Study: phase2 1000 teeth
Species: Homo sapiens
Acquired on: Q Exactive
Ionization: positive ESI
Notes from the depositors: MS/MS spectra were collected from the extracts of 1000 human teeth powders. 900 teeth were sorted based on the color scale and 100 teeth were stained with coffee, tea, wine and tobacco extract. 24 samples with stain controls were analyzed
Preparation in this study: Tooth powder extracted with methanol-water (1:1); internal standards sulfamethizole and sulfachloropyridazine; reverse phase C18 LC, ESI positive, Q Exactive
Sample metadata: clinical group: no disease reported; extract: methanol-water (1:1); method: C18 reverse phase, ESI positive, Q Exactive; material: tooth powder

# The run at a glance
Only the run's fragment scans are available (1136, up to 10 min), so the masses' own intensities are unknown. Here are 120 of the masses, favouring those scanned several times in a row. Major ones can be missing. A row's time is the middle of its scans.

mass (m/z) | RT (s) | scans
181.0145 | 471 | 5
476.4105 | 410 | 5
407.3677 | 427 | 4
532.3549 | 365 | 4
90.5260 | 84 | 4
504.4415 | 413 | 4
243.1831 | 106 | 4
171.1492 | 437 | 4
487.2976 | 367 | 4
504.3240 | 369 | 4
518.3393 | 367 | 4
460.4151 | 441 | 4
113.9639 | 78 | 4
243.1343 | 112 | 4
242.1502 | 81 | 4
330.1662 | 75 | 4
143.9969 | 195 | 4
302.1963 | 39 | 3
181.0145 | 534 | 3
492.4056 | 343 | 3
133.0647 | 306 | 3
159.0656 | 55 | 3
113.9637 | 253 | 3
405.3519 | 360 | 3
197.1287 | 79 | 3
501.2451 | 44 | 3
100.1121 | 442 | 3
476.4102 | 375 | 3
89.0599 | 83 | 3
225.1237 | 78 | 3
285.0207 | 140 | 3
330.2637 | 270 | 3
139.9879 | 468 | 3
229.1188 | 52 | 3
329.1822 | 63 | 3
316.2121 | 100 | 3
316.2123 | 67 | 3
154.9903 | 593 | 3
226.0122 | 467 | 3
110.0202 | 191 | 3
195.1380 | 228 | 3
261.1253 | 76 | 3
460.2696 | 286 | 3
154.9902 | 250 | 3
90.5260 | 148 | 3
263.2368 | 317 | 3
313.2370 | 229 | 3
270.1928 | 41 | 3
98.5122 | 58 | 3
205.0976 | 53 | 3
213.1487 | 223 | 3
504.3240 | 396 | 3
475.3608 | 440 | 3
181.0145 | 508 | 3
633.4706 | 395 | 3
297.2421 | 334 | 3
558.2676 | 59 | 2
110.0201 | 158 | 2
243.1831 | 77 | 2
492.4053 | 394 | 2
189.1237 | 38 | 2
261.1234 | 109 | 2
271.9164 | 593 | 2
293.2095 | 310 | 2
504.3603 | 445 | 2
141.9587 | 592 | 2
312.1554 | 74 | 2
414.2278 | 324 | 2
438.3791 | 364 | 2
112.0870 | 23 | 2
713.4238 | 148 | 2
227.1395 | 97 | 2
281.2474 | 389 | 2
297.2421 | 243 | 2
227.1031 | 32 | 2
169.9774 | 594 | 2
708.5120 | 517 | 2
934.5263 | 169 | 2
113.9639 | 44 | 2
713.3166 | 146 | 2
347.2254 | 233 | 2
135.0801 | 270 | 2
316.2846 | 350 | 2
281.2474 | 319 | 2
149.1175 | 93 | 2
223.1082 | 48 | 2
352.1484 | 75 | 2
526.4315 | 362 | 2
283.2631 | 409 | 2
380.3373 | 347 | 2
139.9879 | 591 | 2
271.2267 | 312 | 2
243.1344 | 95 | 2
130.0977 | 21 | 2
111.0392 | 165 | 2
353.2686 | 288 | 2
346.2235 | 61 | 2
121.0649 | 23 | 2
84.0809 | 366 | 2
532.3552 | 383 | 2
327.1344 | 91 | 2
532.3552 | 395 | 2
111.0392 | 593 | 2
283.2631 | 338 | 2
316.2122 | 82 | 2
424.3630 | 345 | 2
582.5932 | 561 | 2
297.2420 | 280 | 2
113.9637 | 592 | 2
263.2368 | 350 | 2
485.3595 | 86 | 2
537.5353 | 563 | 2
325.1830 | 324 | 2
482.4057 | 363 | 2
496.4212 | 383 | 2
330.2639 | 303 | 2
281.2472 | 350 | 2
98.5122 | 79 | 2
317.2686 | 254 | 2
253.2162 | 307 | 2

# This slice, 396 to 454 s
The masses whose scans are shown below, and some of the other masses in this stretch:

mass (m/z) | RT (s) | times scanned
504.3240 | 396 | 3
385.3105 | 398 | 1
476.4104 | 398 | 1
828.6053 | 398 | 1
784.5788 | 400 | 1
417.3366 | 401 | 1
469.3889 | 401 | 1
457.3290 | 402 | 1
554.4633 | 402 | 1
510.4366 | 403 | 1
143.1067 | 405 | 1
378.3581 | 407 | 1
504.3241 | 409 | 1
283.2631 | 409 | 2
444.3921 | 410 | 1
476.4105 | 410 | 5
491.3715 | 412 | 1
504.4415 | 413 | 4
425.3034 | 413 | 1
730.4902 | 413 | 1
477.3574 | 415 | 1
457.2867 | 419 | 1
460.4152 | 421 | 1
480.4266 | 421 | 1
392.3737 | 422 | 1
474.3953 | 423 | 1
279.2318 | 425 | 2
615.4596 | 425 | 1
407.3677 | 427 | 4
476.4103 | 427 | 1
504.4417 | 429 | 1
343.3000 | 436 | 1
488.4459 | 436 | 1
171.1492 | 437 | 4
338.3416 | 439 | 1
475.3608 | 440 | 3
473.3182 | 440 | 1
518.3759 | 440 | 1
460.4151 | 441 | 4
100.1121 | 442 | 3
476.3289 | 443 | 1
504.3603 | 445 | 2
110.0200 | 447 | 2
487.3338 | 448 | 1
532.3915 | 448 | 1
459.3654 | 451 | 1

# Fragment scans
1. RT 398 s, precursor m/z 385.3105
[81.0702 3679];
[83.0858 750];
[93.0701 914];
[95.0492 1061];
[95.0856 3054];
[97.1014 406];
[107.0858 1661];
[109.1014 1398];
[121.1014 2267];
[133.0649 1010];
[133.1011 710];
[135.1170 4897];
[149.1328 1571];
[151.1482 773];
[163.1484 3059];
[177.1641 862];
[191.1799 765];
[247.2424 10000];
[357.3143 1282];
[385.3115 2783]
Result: Tentative composition C26H41O2+.
Peaks: m/z 81.0702 C6H9+; m/z 83.0858 C6H11+; m/z 93.0701 C7H9+; m/z 95.0492 C6H7O+; m/z 95.0856 C7H11+; m/z 97.1014 C7H13+; m/z 107.0858 C8H11+; m/z 109.1014 C8H13+; m/z 121.1014 C9H13+; m/z 133.0649 C9H9O+; m/z 133.1011 C10H13+; m/z 135.1170 C10H15+; m/z 149.1328 C11H17+; m/z 151.1482 C11H19+; m/z 163.1484 C12H19+; m/z 177.1641 C13H21+; m/z 191.1799 C14H23+ loss of C12H18O2; m/z 247.2424 C18H31+ loss of C8H10O2; m/z 357.3143 C25H41O+ loss of CO; m/z 385.3115 C26H41O2+ precursor

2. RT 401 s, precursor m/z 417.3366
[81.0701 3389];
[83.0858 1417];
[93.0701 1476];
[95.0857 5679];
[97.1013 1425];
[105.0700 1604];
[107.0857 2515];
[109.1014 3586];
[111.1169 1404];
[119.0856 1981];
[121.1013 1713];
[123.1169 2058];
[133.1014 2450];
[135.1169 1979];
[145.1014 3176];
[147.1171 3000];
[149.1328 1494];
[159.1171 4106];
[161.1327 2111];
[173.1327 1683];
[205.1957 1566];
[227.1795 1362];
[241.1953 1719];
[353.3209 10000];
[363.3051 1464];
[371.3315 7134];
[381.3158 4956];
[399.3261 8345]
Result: The ion is C27H45O3+.
Peaks: m/z 81.0701 C6H9+; m/z 83.0858 C6H11+; m/z 93.0701 C7H9+; m/z 95.0857 C7H11+; m/z 97.1013 C7H13+; m/z 105.0700 C8H9+; m/z 107.0857 C8H11+; m/z 109.1014 C8H13+; m/z 111.1169 C8H15+; m/z 119.0856 C9H11+; m/z 121.1013 C9H13+; m/z 123.1169 C9H15+; m/z 133.1014 C10H13+; m/z 135.1169 C10H15+; m/z 145.1014 C11H13+; m/z 147.1171 C11H15+; m/z 149.1328 C11H17+; m/z 159.1171 C12H15+; m/z 161.1327 C12H17+; m/z 173.1327 C13H17+; m/z 205.1957 C15H25+; m/z 227.1795 C17H23+ loss of C10H22O3; m/z 241.1953 C18H25+ loss of C9H20O3; m/z 353.3209 C26H41+ loss of CH2O2 + H2O; m/z 363.3051 C27H39+ loss of 3 H2O; m/z 371.3315 C26H43O+ loss of CH2O2; m/z 381.3158 C27H41O+ loss of 2 H2O; m/z 399.3261 C27H43O2+ loss of H2O

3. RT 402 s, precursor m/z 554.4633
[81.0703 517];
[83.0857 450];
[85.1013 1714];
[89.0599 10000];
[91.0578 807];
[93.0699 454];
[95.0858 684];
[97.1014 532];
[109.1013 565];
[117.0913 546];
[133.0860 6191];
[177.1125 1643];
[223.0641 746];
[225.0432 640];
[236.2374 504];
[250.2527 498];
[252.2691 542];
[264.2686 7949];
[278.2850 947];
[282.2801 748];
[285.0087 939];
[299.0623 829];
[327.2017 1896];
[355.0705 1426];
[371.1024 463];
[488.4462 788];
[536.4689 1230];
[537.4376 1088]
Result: The ion is C29H64NO8+.
Peaks: m/z 81.0703 C6H9+; m/z 83.0857 C6H11+; m/z 85.1013 C6H13+; m/z 93.0699 C7H9+; m/z 95.0858 C7H11+; m/z 97.1014 C7H13+; m/z 109.1013 C8H13+; m/z 117.0913 C6H13O2+; m/z 236.2374 C16H30N+; m/z 250.2527 C17H32N+; m/z 252.2691 C17H34N+; m/z 264.2686 C18H34N+; m/z 278.2850 C19H36N+; m/z 282.2801 C18H36NO+; m/z 327.2017 C14H31O8+; m/z 537.4376 C29H61O8+ loss of NH3

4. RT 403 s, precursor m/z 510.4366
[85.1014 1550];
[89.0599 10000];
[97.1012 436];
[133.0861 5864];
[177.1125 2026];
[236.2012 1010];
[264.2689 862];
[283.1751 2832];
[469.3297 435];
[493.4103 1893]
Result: Likely formula C27H56O7 ([M+NH4]+, ion C27H60NO7+). Likely class: Organooxygen compounds.
Peaks: m/z 85.1014 C6H13+; m/z 97.1012 C7H13+; m/z 236.2012 C15H26NO+; m/z 264.2689 C18H34N+; m/z 283.1751 C12H27O7+; m/z 493.4103 C27H57O7+ loss of NH3
Chance of each structure for C27H56O7 [M+NH4]+: CCCCCCCCCCCCCCCOCCOCCOCCOCCOCCOCCO, p=50%; not listed, p=50%

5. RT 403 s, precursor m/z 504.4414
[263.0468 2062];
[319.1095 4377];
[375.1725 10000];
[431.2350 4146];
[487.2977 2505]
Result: Likely formula C32H54O3 ([M+NH4]+, ion C32H58NO3+). Some main peaks are unassigned, so the spectrum may be mixed.

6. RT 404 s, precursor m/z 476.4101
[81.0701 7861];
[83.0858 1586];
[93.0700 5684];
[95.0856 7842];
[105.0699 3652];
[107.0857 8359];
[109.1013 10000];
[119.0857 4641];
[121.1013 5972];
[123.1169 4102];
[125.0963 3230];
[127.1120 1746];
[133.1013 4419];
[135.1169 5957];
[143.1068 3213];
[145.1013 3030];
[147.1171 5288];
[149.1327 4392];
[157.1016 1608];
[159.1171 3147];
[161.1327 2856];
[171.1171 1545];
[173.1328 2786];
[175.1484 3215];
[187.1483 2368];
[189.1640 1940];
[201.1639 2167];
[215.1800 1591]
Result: Likely formula C30H50O3 ([M+NH4]+, ion C30H54NO3+).
Peaks: m/z 81.0701 C6H9+; m/z 83.0858 C6H11+; m/z 93.0700 C7H9+; m/z 95.0856 C7H11+; m/z 105.0699 C8H9+; m/z 107.0857 C8H11+; m/z 109.1013 C8H13+; m/z 119.0857 C9H11+; m/z 121.1013 C9H13+; m/z 123.1169 C9H15+; m/z 125.0963 C8H13O+; m/z 127.1120 C8H15O+; m/z 133.1013 C10H13+; m/z 135.1169 C10H15+; m/z 143.1068 C8H15O2+; m/z 145.1013 C11H13+; m/z 147.1171 C11H15+; m/z 149.1327 C11H17+; m/z 157.1016 C12H13+; m/z 159.1171 C12H15+; m/z 161.1327 C12H17+; m/z 171.1171 C13H15+; m/z 173.1328 C13H17+; m/z 175.1484 C13H19+; m/z 187.1483 C14H19+; m/z 189.1640 C14H21+; m/z 201.1639 C15H21+; m/z 215.1800 C16H23+

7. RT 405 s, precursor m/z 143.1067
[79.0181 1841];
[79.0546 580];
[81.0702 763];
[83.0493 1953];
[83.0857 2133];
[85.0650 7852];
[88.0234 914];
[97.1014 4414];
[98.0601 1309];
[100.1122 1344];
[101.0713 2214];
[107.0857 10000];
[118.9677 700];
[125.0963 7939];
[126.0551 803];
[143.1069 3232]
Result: The ion is C8H15O2+.
Peaks: m/z 79.0546 C6H7+; m/z 81.0702 C6H9+ loss of C2H6O2; m/z 83.0493 C5H7O+ loss of C3H8O; m/z 83.0857 C6H11+ loss of C2H4O2; m/z 85.0650 C5H9O+ loss of C3H6O; m/z 97.1014 C7H13+ loss of CH2O2; m/z 107.0857 C8H11+ loss of 2 H2O; m/z 125.0963 C8H13O+ loss of H2O; m/z 143.1069 C8H15O2+ precursor

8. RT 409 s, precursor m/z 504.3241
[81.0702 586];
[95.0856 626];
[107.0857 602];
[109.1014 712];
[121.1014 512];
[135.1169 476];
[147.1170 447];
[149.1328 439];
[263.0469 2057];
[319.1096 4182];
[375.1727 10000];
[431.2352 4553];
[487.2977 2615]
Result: Tentatively CC(C)(C)c1cc2c(c(C(C)(C)C)c1)OP(=O)(O)Oc1c(cc(C(C)(C)C)cc1C(C)(C)C)C2 (C29H43O4P, [M+NH4]+).
Peaks: m/z 81.0702 C6H9+; m/z 95.0856 C7H11+; m/z 107.0857 C8H11+; m/z 109.1014 C8H13+; m/z 121.1014 C9H13+; m/z 135.1169 C10H15+; m/z 147.1170 C11H15+; m/z 149.1328 C11H17+; m/z 263.0469 C13H12O4P+; m/z 319.1096 C17H20O4P+ loss of C12H27N; m/z 375.1727 C21H28O4P+ loss of C8H19N; m/z 431.2352 C25H36O4P+ loss of C4H11N; m/z 487.2977 C29H44O4P+ loss of NH3
Chance of each structure for C29H43O4P [M+NH4]+: CC(C)(C)c1cc2c(c(C(C)(C)C)c1)OP(=O)(O)Oc1c(cc(C(C)(C)C)cc1C(C)(C)C)C2, p=60%; not listed, p=40%

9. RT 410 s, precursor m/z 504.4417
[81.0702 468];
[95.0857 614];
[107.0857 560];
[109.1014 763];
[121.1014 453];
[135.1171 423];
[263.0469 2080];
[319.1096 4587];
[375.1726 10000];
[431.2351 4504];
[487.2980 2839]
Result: Likely formula C32H54O3 ([M+NH4]+, ion C32H58NO3+). Some main peaks are unassigned, so the spectrum may be mixed.

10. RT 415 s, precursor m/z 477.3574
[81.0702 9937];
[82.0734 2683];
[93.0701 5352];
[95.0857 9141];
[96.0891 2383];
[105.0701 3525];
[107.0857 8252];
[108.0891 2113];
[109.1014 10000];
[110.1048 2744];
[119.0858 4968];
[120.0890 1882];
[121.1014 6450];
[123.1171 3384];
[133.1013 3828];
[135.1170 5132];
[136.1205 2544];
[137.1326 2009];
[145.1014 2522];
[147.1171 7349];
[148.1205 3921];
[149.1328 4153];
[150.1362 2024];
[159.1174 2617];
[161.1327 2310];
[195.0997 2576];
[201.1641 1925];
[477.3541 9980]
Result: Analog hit: Methyl Deoxycholate | COC(=O)CCC(C)C1CCC2C3CCC4CC(O)CCC4(C)C3CC(O)C12C | [M+H]+ | delta +70.0419 | +C4H6O. So [M+H]+ of C29H48O5. The link is tentative.
Peaks: m/z 81.0702 C6H9+; m/z 93.0701 C7H9+; m/z 95.0857 C7H11+; m/z 105.0701 C8H9+; m/z 107.0857 C8H11+; m/z 109.1014 C8H13+; m/z 119.0858 C9H11+; m/z 121.1014 C9H13+; m/z 123.1171 C9H15+; m/z 133.1013 C10H13+; m/z 135.1170 C10H15+; m/z 145.1014 C11H13+; m/z 147.1171 C11H15+; m/z 149.1328 C11H17+; m/z 159.1174 C12H15+; m/z 161.1327 C12H17+; m/z 201.1641 C15H21+; m/z 477.3541 C29H49O5+ precursor

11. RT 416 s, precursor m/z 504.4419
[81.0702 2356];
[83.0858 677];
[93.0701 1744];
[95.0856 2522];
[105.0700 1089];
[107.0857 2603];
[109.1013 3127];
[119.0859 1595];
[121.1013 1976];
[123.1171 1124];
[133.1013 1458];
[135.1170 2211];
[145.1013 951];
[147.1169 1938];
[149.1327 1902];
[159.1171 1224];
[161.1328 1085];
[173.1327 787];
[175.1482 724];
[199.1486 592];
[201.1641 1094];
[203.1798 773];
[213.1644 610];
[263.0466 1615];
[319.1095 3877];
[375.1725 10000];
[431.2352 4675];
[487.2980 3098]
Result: Likely formula C32H54O3 ([M+NH4]+, ion C32H58NO3+).
Peaks: m/z 81.0702 C6H9+; m/z 83.0858 C6H11+; m/z 93.0701 C7H9+; m/z 95.0856 C7H11+; m/z 105.0700 C8H9+; m/z 107.0857 C8H11+; m/z 109.1013 C8H13+; m/z 119.0859 C9H11+; m/z 121.1013 C9H13+; m/z 123.1171 C9H15+; m/z 133.1013 C10H13+; m/z 135.1170 C10H15+; m/z 145.1013 C11H13+; m/z 147.1169 C11H15+; m/z 149.1327 C11H17+; m/z 159.1171 C12H15+; m/z 161.1328 C12H17+; m/z 173.1327 C13H17+; m/z 175.1482 C13H19+; m/z 199.1486 C15H19+; m/z 201.1641 C15H21+; m/z 203.1798 C15H23+; m/z 213.1644 C16H21+

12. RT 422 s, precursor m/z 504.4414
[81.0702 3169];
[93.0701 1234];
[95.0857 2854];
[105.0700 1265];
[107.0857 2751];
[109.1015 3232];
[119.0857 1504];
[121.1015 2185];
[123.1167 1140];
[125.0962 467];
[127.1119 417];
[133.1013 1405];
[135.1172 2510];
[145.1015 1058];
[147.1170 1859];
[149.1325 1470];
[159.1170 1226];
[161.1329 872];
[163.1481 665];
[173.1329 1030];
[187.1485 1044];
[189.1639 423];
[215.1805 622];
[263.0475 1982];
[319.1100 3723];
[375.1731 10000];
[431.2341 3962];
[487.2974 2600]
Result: Likely formula C32H54O3 ([M+NH4]+, ion C32H58NO3+).
Peaks: m/z 81.0702 C6H9+; m/z 93.0701 C7H9+; m/z 95.0857 C7H11+; m/z 105.0700 C8H9+; m/z 107.0857 C8H11+; m/z 109.1015 C8H13+; m/z 119.0857 C9H11+; m/z 121.1015 C9H13+; m/z 123.1167 C9H15+; m/z 125.0962 C8H13O+; m/z 127.1119 C8H15O+; m/z 133.1013 C10H13+; m/z 135.1172 C10H15+; m/z 145.1015 C11H13+; m/z 147.1170 C11H15+; m/z 149.1325 C11H17+; m/z 159.1170 C12H15+; m/z 161.1329 C12H17+; m/z 163.1481 C12H19+; m/z 173.1329 C13H17+; m/z 187.1485 C14H19+; m/z 189.1639 C14H21+; m/z 215.1805 C16H23+

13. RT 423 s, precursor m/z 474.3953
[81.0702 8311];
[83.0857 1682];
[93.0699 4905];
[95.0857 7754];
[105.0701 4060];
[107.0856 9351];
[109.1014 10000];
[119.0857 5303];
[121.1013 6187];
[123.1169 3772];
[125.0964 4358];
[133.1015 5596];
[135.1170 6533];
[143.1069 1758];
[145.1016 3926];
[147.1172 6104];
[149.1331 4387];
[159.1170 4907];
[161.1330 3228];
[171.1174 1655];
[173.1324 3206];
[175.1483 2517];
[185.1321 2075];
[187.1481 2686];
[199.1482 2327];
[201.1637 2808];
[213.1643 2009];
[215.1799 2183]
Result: The ion is C30H52NO3+.
Peaks: m/z 81.0702 C6H9+; m/z 83.0857 C6H11+; m/z 93.0699 C7H9+; m/z 95.0857 C7H11+; m/z 105.0701 C8H9+; m/z 107.0856 C8H11+; m/z 109.1014 C8H13+; m/z 119.0857 C9H11+; m/z 121.1013 C9H13+; m/z 123.1169 C9H15+; m/z 125.0964 C8H13O+; m/z 133.1015 C10H13+; m/z 135.1170 C10H15+; m/z 143.1069 C8H15O2+; m/z 145.1016 C11H13+; m/z 147.1172 C11H15+; m/z 149.1331 C11H17+; m/z 159.1170 C12H15+; m/z 161.1330 C12H17+; m/z 171.1174 C13H15+; m/z 173.1324 C13H17+; m/z 175.1483 C13H19+; m/z 185.1321 C14H17+; m/z 187.1481 C14H19+; m/z 199.1482 C15H19+; m/z 201.1637 C15H21+; m/z 213.1643 C16H21+; m/z 215.1799 C16H23+

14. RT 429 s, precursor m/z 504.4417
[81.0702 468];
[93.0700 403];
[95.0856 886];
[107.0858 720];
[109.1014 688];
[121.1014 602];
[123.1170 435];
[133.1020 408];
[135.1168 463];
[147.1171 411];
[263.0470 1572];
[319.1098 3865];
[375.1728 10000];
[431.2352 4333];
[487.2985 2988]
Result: Likely formula C32H54O3 ([M+NH4]+, ion C32H58NO3+). Some main peaks are unassigned, so the spectrum may be mixed.

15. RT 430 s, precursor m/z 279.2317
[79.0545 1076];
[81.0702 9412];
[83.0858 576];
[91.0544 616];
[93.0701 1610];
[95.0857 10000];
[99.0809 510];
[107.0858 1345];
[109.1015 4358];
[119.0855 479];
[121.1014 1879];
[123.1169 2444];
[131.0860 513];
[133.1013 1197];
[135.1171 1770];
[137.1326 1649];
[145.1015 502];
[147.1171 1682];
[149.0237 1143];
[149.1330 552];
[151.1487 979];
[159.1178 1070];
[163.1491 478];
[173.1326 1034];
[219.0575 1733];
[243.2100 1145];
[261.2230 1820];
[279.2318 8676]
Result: Probably FA 18:3, C18H30O2, as [M+H]+.
Peaks: m/z 79.0545 C6H7+; m/z 81.0702 C6H9+ loss of C12H22O2; m/z 83.0858 C6H11+ loss of C12H20O2; m/z 91.0544 C7H7+ loss of C11H24O2; m/z 93.0701 C7H9+ loss of C11H22O2; m/z 95.0857 C7H11+ loss of C11H20O2; m/z 99.0809 C6H11O+ loss of C12H20O; m/z 107.0858 C8H11+ loss of C10H20O2; m/z 109.1015 C8H13+ loss of C10H18O2; m/z 119.0855 C9H11+ loss of C9H20O2; m/z 121.1014 C9H13+ loss of C9H18O2; m/z 123.1169 C9H15+ loss of C9H16O2; m/z 131.0860 C10H11+; m/z 133.1013 C10H13+ loss of C8H18O2; m/z 135.1171 C10H15+ loss of C8H16O2; m/z 137.1326 C10H17+ loss of C8H14O2; m/z 145.1015 C11H13+; m/z 147.1171 C11H15+ loss of C7H16O2; m/z 149.1330 C11H17+ loss of C7H14O2; m/z 151.1487 C11H19+ loss of C7H12O2; m/z 163.1491 C12H19+ loss of C6H12O2; m/z 243.2100 C18H27+ loss of 2 H2O; m/z 279.2318 C18H31O2+ precursor

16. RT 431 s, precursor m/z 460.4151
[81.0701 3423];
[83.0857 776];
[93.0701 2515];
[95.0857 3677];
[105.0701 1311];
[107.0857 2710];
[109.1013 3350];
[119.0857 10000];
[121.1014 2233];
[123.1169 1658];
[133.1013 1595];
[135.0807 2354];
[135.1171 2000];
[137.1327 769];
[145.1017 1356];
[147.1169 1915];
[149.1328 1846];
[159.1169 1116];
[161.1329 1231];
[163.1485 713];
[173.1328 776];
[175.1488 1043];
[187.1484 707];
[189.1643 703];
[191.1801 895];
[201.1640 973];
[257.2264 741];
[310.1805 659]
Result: Likely formula C30H50O2 ([M+NH4]+, ion C30H54NO2+).
Peaks: m/z 81.0701 C6H9+; m/z 83.0857 C6H11+; m/z 93.0701 C7H9+; m/z 95.0857 C7H11+; m/z 105.0701 C8H9+; m/z 107.0857 C8H11+; m/z 109.1013 C8H13+; m/z 119.0857 C9H11+; m/z 121.1014 C9H13+; m/z 123.1169 C9H15+; m/z 133.1013 C10H13+; m/z 135.0807 C9H11O+; m/z 135.1171 C10H15+; m/z 137.1327 C10H17+; m/z 145.1017 C11H13+; m/z 147.1169 C11H15+; m/z 149.1328 C11H17+; m/z 159.1169 C12H15+; m/z 161.1329 C12H17+; m/z 163.1485 C12H19+; m/z 173.1328 C13H17+; m/z 175.1488 C13H19+; m/z 187.1484 C14H19+; m/z 189.1643 C14H21+; m/z 191.1801 C14H23+; m/z 201.1640 C15H21+; m/z 257.2264 C19H29+
Chance of each structure for C30H50O2 [M+NH4]+: diepoxysqualene, CC(=CCCC=C(C)CCC=C(C)CCC1OC1(C)C)CCC=C(C)CCC1OC1(C)C, p=20%; CC(=CCCC=C(C)CCC1OC1(C)C)CCC=C(C)CCC=C(C)CCC1OC1(C)C, p=3%; not listed, p=77%

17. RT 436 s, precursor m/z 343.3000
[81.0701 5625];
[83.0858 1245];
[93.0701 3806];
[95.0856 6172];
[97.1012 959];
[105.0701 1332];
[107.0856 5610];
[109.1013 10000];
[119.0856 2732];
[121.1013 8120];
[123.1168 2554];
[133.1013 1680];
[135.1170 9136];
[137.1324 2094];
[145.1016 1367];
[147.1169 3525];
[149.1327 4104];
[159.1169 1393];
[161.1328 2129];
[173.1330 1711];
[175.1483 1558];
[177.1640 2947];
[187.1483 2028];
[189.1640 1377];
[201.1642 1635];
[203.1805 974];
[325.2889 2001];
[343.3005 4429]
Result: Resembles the [M+H-H2O]+ spectrum of Lithocholic acid (CC(CCC(=O)O)C1CCC2C3CCC4CC(O)CCC4(C)C3CCC12C, m/z 359.2945); the precursor differs by -O. That gives C24H39O+. The scaffold is a hypothesis.
Peaks: m/z 81.0701 C6H9+; m/z 83.0858 C6H11+; m/z 93.0701 C7H9+; m/z 95.0856 C7H11+; m/z 97.1012 C7H13+; m/z 105.0701 C8H9+; m/z 107.0856 C8H11+; m/z 109.1013 C8H13+; m/z 119.0856 C9H11+; m/z 121.1013 C9H13+; m/z 123.1168 C9H15+; m/z 133.1013 C10H13+; m/z 135.1170 C10H15+; m/z 137.1324 C10H17+; m/z 145.1016 C11H13+ loss of C13H26O; m/z 147.1169 C11H15+ loss of C13H24O; m/z 149.1327 C11H17+ loss of C13H22O; m/z 159.1169 C12H15+ loss of C12H24O; m/z 161.1328 C12H17+ loss of C12H22O; m/z 173.1330 C13H17+ loss of C11H22O; m/z 175.1483 C13H19+ loss of C11H20O; m/z 177.1640 C13H21+ loss of C11H18O; m/z 187.1483 C14H19+ loss of C10H20O; m/z 189.1640 C14H21+ loss of C10H18O; m/z 201.1642 C15H21+ loss of C9H18O; m/z 203.1805 C15H23+ loss of C9H16O; m/z 343.3005 C24H39O+ precursor

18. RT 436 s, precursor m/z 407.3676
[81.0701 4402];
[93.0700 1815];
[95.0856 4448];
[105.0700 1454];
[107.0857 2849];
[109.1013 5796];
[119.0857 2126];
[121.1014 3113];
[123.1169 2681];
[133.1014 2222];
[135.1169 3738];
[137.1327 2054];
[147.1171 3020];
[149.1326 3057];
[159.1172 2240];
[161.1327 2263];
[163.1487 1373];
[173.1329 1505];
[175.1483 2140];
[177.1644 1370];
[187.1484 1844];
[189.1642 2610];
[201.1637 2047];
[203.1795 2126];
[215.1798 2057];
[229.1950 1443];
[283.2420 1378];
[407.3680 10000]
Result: The ion is C30H47+.
Peaks: m/z 81.0701 C6H9+; m/z 93.0700 C7H9+; m/z 95.0856 C7H11+; m/z 105.0700 C8H9+; m/z 107.0857 C8H11+; m/z 109.1013 C8H13+; m/z 119.0857 C9H11+; m/z 121.1014 C9H13+; m/z 123.1169 C9H15+; m/z 133.1014 C10H13+; m/z 135.1169 C10H15+; m/z 137.1327 C10H17+; m/z 147.1171 C11H15+; m/z 149.1326 C11H17+; m/z 159.1172 C12H15+; m/z 161.1327 C12H17+; m/z 163.1487 C12H19+; m/z 173.1329 C13H17+; m/z 175.1483 C13H19+; m/z 177.1644 C13H21+; m/z 187.1484 C14H19+; m/z 189.1642 C14H21+; m/z 201.1637 C15H21+; m/z 203.1795 C15H23+; m/z 215.1798 C16H23+ loss of C14H24; m/z 229.1950 C17H25+ loss of C13H22; m/z 283.2420 C21H31+ loss of C9H16; m/z 407.3680 C30H47+ precursor

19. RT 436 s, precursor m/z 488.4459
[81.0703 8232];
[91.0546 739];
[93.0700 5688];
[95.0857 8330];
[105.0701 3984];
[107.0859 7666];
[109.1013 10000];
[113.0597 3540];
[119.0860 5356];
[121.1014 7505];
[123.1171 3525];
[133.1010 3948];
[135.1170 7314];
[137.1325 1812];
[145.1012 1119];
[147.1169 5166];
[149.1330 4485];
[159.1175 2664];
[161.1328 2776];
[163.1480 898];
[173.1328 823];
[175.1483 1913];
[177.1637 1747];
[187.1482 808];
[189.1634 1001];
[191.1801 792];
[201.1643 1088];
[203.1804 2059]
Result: Likely formula C32H54O2 ([M+NH4]+, ion C32H58NO2+).
Peaks: m/z 81.0703 C6H9+; m/z 91.0546 C7H7+; m/z 93.0700 C7H9+; m/z 95.0857 C7H11+; m/z 105.0701 C8H9+; m/z 107.0859 C8H11+; m/z 109.1013 C8H13+; m/z 113.0597 C6H9O2+; m/z 119.0860 C9H11+; m/z 121.1014 C9H13+; m/z 123.1171 C9H15+; m/z 133.1010 C10H13+; m/z 135.1170 C10H15+; m/z 137.1325 C10H17+; m/z 145.1012 C11H13+; m/z 147.1169 C11H15+; m/z 149.1330 C11H17+; m/z 159.1175 C12H15+; m/z 161.1328 C12H17+; m/z 163.1480 C12H19+; m/z 173.1328 C13H17+; m/z 175.1483 C13H19+; m/z 177.1637 C13H21+; m/z 187.1482 C14H19+; m/z 189.1634 C14H21+; m/z 191.1801 C14H23+; m/z 201.1643 C15H21+; m/z 203.1804 C15H23+

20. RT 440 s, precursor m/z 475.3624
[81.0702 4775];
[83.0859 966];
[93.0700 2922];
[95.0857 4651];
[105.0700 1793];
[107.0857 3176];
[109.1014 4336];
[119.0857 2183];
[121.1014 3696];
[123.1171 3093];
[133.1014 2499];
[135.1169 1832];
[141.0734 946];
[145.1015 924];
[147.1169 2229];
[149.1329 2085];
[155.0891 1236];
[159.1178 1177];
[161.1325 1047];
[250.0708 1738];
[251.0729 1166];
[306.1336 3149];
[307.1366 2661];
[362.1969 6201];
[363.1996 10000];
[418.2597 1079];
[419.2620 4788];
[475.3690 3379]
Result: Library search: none. Formula: undetermined. Fragments with one fitting formula: 161.1325 C12H17+, 159.1178 C12H15+, 149.1329 C11H17+, 147.1169 C11H15+, 145.1015 C11H13+, 135.1169 C10H15+, 133.1014 C10H13+, 123.1171 C9H15+, 121.1014 C9H13+, 119.0857 C9H11+, 109.1014 C8H13+, 107.0857 C8H11+, 105.0700 C8H9+, 95.0857 C7H11+, 93.0700 C7H9+, 83.0859 C6H11+, 81.0702 C6H9+.

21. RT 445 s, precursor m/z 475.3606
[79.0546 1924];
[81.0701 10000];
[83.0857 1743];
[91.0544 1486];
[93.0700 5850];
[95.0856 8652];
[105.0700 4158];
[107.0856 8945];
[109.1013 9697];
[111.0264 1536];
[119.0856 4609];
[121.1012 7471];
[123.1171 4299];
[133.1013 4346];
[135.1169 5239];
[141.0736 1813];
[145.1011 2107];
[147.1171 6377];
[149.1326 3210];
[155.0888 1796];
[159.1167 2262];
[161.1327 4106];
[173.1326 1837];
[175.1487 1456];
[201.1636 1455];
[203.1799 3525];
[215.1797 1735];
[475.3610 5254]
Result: Level 4: C30H51O2S+.
Peaks: m/z 79.0546 C6H7+; m/z 81.0701 C6H9+; m/z 83.0857 C6H11+; m/z 91.0544 C7H7+; m/z 93.0700 C7H9+; m/z 95.0856 C7H11+; m/z 105.0700 C8H9+; m/z 107.0856 C8H11+; m/z 109.1013 C8H13+; m/z 111.0264 C6H7S+; m/z 119.0856 C9H11+; m/z 121.1012 C9H13+; m/z 123.1171 C9H15+; m/z 133.1013 C10H13+; m/z 135.1169 C10H15+; m/z 141.0736 C8H13S+; m/z 145.1011 C11H13+; m/z 147.1171 C11H15+; m/z 149.1326 C11H17+; m/z 155.0888 C9H15S+; m/z 159.1167 C12H15+; m/z 161.1327 C12H17+; m/z 173.1326 C13H17+; m/z 175.1487 C13H19+; m/z 201.1636 C15H21+; m/z 203.1799 C15H23+; m/z 215.1797 C16H23+; m/z 475.3610 C30H51O2S+ precursor

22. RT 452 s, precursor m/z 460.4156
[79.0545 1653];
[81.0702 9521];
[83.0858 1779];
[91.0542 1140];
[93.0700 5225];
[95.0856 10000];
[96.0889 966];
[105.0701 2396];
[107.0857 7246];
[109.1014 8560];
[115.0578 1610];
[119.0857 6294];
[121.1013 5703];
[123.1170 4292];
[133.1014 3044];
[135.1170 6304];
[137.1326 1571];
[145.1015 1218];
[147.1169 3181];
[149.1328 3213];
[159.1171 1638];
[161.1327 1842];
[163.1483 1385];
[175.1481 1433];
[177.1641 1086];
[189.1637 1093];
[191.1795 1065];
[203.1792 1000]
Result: Likely formula C30H50O2 ([M+NH4]+, ion C30H54NO2+). Likely class: Prenol lipids.
Peaks: m/z 79.0545 C6H7+; m/z 81.0702 C6H9+; m/z 83.0858 C6H11+; m/z 91.0542 C7H7+; m/z 93.0700 C7H9+; m/z 95.0856 C7H11+; m/z 105.0701 C8H9+; m/z 107.0857 C8H11+; m/z 109.1014 C8H13+; m/z 119.0857 C9H11+; m/z 121.1013 C9H13+; m/z 123.1170 C9H15+; m/z 133.1014 C10H13+; m/z 135.1170 C10H15+; m/z 137.1326 C10H17+; m/z 145.1015 C11H13+; m/z 147.1169 C11H15+; m/z 149.1328 C11H17+; m/z 159.1171 C12H15+; m/z 161.1327 C12H17+; m/z 163.1483 C12H19+; m/z 175.1481 C13H19+; m/z 177.1641 C13H21+; m/z 189.1637 C14H21+; m/z 191.1795 C14H23+; m/z 203.1792 C15H23+
Chance of each structure for C30H50O2 [M+NH4]+: diepoxysqualene, CC(=CCCC=C(C)CCC=C(C)CCC1OC1(C)C)CCC=C(C)CCC1OC1(C)C, p=20%; CC(=CCCC=C(C)CCC1OC1(C)C)CCC=C(C)CCC=C(C)CCC1OC1(C)C, p=3%; not listed, p=77%

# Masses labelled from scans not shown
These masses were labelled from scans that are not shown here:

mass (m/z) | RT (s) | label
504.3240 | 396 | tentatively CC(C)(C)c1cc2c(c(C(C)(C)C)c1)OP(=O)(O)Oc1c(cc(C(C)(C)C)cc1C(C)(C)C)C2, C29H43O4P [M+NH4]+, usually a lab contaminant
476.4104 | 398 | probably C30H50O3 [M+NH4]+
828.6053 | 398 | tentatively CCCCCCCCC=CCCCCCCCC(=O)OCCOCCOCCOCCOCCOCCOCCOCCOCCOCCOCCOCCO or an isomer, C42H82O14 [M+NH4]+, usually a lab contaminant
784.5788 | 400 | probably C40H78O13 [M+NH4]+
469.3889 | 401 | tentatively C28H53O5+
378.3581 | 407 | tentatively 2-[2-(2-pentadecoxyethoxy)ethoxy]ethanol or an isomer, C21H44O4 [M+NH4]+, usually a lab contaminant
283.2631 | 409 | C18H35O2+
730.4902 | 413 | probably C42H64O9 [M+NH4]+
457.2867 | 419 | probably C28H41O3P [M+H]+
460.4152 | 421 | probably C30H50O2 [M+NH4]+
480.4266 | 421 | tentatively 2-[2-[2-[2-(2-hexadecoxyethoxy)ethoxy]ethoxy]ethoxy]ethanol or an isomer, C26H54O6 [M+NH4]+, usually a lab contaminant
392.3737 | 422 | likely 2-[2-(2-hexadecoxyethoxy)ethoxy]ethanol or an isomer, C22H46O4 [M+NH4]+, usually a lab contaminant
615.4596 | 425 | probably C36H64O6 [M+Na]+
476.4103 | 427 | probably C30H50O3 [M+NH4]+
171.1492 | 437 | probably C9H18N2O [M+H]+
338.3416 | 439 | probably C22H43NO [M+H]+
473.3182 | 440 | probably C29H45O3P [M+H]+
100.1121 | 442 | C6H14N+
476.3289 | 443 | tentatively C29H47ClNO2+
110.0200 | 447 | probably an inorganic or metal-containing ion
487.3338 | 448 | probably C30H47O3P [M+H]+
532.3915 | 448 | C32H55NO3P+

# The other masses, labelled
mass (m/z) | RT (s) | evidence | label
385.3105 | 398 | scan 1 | tentatively C26H41O2+
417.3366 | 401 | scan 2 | C27H45O3+
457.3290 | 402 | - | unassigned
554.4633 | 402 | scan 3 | C29H64NO8+, in a PEG-type series, so probably a contaminant
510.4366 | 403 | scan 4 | probably C27H56O7 [M+NH4]+, in a PEG-type series, so probably a contaminant
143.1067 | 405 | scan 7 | C8H15O2+
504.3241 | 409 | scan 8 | tentatively CC(C)(C)c1cc2c(c(C(C)(C)C)c1)OP(=O)(O)Oc1c(cc(C(C)(C)C)cc1C(C)(C)C)C2, C29H43O4P [M+NH4]+, usually a lab contaminant
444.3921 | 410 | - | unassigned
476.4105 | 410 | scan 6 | probably C30H50O3 [M+NH4]+
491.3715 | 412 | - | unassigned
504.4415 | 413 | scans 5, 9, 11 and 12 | probably C32H54O3 [M+NH4]+ (the spectrum may be mixed)
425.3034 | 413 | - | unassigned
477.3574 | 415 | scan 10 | probably C29H48O5 [M+H]+
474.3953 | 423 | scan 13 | C30H52NO3+
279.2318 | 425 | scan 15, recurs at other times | likely FA 18:3, C18H30O2 [M+H]+ (perhaps background, or a peak's tail)
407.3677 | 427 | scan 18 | C30H47+
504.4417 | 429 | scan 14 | probably C32H54O3 [M+NH4]+ (the spectrum may be mixed)
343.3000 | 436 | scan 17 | C24H39O+
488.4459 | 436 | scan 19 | probably C32H54O2 [M+NH4]+
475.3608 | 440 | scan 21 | C30H51O2S+
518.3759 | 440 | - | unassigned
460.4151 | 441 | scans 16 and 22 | probably C30H50O2 [M+NH4]+
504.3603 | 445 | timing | probably [M+NH4]+ of the molecule that gives 487.3338 (C30H47O3P)
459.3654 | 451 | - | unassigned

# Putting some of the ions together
- At 448 s, 2 masses probably come from one molecule, C30H47O3P: 487.3338 [M+H]+ and 504.3603 [M+NH4]+.